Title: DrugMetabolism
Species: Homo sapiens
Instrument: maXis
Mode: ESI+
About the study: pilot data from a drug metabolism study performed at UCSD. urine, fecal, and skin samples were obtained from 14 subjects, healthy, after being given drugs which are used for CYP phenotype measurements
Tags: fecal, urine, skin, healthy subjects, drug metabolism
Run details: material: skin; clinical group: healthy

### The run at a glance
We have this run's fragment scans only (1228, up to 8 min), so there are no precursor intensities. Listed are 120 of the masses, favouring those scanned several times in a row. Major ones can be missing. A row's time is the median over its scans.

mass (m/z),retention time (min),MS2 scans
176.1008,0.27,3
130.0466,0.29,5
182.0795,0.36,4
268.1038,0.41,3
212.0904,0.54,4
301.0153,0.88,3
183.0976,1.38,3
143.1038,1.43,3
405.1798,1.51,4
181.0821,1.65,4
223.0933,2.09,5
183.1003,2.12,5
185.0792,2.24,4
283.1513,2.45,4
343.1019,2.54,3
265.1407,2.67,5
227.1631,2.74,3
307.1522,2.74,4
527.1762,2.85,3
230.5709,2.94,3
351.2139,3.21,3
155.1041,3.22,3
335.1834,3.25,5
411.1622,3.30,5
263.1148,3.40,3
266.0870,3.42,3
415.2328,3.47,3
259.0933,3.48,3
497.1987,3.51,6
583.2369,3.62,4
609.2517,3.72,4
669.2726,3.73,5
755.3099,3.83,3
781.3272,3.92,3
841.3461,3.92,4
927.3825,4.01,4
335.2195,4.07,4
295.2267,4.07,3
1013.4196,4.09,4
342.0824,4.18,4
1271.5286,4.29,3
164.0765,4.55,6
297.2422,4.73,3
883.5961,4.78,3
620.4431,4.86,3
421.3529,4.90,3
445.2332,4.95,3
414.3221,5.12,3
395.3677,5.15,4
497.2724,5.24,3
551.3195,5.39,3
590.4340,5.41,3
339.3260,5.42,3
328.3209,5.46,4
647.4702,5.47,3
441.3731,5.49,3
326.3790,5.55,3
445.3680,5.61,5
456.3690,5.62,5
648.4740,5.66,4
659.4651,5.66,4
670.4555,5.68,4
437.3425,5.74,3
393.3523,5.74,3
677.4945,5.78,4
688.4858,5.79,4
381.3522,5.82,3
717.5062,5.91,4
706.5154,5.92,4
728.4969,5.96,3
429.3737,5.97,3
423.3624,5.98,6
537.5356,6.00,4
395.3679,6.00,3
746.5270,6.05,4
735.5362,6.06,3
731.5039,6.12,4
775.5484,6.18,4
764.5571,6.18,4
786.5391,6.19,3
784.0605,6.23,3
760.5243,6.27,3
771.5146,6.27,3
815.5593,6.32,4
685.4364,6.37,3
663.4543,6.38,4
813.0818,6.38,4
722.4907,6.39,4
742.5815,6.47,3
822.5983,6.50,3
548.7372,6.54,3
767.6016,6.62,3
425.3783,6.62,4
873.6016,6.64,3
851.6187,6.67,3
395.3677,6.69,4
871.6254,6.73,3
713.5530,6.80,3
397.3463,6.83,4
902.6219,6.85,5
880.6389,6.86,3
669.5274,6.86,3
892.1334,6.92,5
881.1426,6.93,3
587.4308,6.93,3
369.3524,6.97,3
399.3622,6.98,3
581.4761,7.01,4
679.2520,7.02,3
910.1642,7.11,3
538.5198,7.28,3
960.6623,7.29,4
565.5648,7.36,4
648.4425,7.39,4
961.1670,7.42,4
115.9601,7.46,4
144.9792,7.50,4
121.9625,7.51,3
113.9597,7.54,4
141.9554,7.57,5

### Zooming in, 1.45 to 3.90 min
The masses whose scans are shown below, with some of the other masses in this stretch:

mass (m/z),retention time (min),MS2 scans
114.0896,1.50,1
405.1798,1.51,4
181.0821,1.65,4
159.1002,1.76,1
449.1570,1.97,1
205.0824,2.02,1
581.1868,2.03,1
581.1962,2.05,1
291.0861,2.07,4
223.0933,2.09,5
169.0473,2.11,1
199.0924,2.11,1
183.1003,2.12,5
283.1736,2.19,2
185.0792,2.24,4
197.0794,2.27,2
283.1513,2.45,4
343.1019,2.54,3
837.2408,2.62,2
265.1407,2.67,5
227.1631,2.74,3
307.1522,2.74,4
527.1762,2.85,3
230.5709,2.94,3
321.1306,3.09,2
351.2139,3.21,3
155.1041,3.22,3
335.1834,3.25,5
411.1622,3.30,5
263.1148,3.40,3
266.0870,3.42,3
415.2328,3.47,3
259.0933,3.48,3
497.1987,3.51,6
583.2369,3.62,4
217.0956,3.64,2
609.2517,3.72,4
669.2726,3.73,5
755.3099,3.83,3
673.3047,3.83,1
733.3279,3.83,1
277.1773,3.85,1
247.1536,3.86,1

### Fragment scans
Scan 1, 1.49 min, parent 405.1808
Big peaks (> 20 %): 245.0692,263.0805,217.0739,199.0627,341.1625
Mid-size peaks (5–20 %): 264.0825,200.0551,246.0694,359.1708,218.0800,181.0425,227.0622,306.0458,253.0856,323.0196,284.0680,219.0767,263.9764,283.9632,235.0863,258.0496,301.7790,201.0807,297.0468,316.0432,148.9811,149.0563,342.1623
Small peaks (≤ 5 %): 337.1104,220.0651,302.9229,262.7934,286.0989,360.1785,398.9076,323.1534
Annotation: Best ion formula, uncertain: C24H25N2O4+. A better scan would help confirm this. Estimated probability 0.78.
Peak formulas, by exact mass: 359.1708 C23H23N2O2+ (loss of CH2O2); 341.1625 C23H21N2O+ (loss of CH2O2 + H2O); 323.1534 C23H19N2+; 263.0805 C16H11N2O2+; 253.0856 C16H13O3+; 245.0692 C16H9N2O+; 235.0863 C15H11N2O+; 217.0739 C15H9N2+; 149.0563 C4H9N2O4+

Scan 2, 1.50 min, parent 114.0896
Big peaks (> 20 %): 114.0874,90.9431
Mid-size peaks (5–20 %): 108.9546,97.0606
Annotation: Reads as inorganic or metal-containing ion. A better scan would help confirm this. Estimated probability 0.76.

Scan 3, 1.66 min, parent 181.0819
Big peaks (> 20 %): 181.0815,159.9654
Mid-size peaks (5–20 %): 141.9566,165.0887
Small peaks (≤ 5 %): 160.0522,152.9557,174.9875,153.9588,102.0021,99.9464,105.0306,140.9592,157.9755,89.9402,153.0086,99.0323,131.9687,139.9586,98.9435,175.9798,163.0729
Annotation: Reads as inorganic or metal-containing ion. A better scan would help confirm this. Estimated probability 0.72.

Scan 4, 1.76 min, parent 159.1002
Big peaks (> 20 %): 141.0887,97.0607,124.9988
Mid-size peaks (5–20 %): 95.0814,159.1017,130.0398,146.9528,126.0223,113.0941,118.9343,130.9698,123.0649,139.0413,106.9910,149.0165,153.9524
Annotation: C8H15O3+; most likely C8H14O3 as [M+H]+. No structure assigned. A better scan would help confirm this. Estimated probability 0.89.
Peak formulas, by exact mass: 159.1017 precursor; 141.0887 C8H13O2+ (loss of H2O); 113.0941 C7H13O+ (loss of CH2O2)

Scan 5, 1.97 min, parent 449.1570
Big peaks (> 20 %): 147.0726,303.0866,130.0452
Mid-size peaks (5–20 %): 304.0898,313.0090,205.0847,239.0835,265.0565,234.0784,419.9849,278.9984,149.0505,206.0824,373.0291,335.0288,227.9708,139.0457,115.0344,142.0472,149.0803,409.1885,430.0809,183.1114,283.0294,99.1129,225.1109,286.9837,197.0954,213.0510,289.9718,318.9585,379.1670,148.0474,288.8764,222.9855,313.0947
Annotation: Best ion formula, uncertain: C21H25N2O9+. A better scan would help confirm this.

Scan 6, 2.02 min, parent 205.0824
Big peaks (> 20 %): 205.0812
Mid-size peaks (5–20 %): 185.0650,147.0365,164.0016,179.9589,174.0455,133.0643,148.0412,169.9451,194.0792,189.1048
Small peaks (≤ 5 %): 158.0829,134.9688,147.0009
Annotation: Best ion formula, uncertain: C10H14NaO3+. A better scan would help confirm this.

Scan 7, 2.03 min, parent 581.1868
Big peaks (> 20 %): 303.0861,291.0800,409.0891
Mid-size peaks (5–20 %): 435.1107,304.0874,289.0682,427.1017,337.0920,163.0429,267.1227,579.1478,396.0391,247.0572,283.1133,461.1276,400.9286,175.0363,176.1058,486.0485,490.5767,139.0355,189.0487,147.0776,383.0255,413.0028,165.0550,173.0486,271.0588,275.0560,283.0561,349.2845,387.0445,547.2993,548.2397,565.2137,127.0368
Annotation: Best ion formula, uncertain: C27H33O14+. Estimated probability 0.82.
Peak formulas, by exact mass: 461.1276 C19H25O13+; 435.1107 C17H23O13+; 427.1017 C15H23O14+; 383.0255 C15H11O12+; 337.0920 C16H17O8+; 303.0861 C16H15O6+; 289.0682 C15H13O6+; 283.0561 C16H11O5+; 275.0560 C14H11O6+; 271.0588 C15H11O5+; 267.1227 C14H19O5+; 247.0572 C13H11O5+; 175.0363 C10H7O3+; 165.0550 C9H9O3+; 127.0368 C6H7O3+

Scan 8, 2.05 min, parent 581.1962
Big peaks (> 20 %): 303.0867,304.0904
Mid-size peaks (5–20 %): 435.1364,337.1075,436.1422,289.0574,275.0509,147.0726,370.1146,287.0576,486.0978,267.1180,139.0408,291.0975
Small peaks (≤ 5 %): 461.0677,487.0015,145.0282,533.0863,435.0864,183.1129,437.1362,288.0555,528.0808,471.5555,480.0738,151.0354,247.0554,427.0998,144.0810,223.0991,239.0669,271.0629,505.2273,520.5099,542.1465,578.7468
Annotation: Precursor loses C6H10O4 to 435.1364. Tentative formulas, best first: C26H33N2O13+, score 0.10. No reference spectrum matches.

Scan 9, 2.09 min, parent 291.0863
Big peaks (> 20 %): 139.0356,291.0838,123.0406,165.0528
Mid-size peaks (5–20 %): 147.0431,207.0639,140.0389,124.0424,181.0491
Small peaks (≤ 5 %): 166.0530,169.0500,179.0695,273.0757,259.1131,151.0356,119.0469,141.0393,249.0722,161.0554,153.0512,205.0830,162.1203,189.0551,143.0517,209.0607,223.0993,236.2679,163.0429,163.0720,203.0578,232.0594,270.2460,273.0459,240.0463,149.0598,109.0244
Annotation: Composition C15H15O6+; not identified further. A better scan would help confirm this. Some main peaks are unassigned, so the spectrum may be mixed.

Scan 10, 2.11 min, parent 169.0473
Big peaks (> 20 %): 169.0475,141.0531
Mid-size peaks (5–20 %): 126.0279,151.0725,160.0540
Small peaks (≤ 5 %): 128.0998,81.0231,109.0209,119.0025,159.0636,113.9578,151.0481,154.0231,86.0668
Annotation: Best ion formula, uncertain: C6H10NaO4+. A better scan would help confirm this. Estimated probability 0.69.
Peak formulas, by exact mass: 169.0475 precursor; 141.0531 C5H10NaO3+ (loss of CO)

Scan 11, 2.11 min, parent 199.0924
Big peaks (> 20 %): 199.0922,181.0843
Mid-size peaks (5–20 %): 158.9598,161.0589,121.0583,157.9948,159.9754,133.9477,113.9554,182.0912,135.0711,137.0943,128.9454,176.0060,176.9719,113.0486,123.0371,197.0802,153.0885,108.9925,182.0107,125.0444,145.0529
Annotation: Tentative formulas, best first: C8H16NaO4+, score 0.18. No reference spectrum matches.

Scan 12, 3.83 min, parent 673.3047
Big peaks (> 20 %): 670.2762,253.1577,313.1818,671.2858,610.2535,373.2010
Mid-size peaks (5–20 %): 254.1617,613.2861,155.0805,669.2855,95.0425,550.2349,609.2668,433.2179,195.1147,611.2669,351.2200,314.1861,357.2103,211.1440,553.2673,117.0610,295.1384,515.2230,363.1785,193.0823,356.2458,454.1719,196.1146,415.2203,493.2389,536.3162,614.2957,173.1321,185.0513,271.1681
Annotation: Best ion formula, uncertain: C32H49O15+. Another ion of the same compound would help confirm this. Estimated probability 0.73.
Peak formulas, by exact mass: 613.2861 C30H45O13+ (loss of C2H4O2); 611.2669 C30H43O13+ (loss of C2H6O2); 609.2668 C27H45O15+ (loss of C5H4); 553.2673 C28H41O11+; 493.2389 C26H37O9+; 433.2179 C24H33O7+; 373.2010 C22H29O5+; 363.1785 C20H27O6+; 357.2103 C15H33O9+; 295.1384 C12H23O8+; 271.1681 C18H23O2+; 253.1577 C18H21O+; 195.1147 C15H15+; 173.1321 C13H17+

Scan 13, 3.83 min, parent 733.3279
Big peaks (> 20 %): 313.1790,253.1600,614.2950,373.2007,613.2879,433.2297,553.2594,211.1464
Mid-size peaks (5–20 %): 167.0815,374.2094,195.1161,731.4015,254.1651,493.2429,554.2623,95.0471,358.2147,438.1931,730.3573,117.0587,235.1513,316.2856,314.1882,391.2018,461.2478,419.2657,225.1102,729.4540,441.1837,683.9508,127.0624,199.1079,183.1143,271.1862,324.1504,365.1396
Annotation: Best ion formula, uncertain: C34H53O17+. Another ion of the same compound would help confirm this. Estimated probability 0.63.
Peak formulas, by exact mass: 613.2879 C30H45O13+; 553.2594 C28H41O11+; 461.2478 C26H37O7+; 433.2297 C17H37O12+; 419.2657 C21H39O8+; 391.2018 C29H27O+; 373.2007 C22H29O5+; 313.1790 C20H25O3+; 253.1600 C18H21O+; 235.1513 C11H23O5+; 225.1102 C12H17O4+; 211.1464 C16H19+; 195.1161 C15H15+; 183.1143 C14H15+; 95.0471 C6H7O+

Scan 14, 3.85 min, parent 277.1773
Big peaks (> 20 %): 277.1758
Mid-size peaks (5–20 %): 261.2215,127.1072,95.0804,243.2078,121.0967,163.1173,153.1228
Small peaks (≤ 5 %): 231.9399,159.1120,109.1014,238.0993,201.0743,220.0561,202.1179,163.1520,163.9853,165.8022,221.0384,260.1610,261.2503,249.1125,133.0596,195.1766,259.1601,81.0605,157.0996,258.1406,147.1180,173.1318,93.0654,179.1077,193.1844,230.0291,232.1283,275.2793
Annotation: Best ion formula, uncertain: C15H26NaO3+. A better scan would help confirm this.

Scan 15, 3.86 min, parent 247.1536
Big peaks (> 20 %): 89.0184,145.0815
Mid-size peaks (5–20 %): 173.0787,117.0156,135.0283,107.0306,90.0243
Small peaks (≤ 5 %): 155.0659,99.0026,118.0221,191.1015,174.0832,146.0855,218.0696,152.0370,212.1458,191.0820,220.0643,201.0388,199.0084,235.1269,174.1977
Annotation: Best ion formula, uncertain: C12H23O5+. A better scan would help confirm this. Some main peaks are unassigned, so the spectrum may be mixed.

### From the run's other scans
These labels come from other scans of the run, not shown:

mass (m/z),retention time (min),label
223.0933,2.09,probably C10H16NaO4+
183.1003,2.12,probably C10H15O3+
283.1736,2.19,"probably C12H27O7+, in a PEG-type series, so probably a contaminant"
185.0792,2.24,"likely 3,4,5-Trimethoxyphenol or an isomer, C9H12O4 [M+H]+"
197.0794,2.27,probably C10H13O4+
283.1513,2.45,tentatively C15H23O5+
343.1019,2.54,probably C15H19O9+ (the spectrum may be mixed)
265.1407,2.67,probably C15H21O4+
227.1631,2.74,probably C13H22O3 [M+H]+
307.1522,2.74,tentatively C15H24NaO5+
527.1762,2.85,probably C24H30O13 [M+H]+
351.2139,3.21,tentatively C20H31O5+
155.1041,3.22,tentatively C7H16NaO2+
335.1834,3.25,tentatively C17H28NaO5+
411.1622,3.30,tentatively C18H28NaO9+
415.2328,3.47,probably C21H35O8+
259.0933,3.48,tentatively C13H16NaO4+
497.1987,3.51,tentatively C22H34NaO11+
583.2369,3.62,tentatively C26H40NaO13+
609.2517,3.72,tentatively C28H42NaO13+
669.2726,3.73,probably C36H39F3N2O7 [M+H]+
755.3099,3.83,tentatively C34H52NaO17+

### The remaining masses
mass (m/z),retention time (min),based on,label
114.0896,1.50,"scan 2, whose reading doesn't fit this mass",unlabelled
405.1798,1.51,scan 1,tentatively C24H25N2O4+
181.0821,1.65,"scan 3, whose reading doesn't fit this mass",unlabelled
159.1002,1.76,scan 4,probably C8H14O3 [M+H]+
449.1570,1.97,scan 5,tentatively C21H25N2O9+
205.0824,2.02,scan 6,tentatively C10H14NaO3+
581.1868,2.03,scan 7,tentatively C27H33O14+
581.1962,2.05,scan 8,unlabelled
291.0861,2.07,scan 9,probably C15H15O6+ (the spectrum may be mixed)
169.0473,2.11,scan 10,tentatively C6H10NaO4+
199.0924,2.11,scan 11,unlabelled
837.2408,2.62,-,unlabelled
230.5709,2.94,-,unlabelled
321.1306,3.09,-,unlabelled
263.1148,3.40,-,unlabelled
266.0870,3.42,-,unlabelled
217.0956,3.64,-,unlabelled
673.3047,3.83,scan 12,tentatively C32H49O15+
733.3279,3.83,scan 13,tentatively C34H53O17+
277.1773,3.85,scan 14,tentatively C15H26NaO3+
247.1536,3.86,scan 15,tentatively C12H23O5+ (the spectrum may be mixed)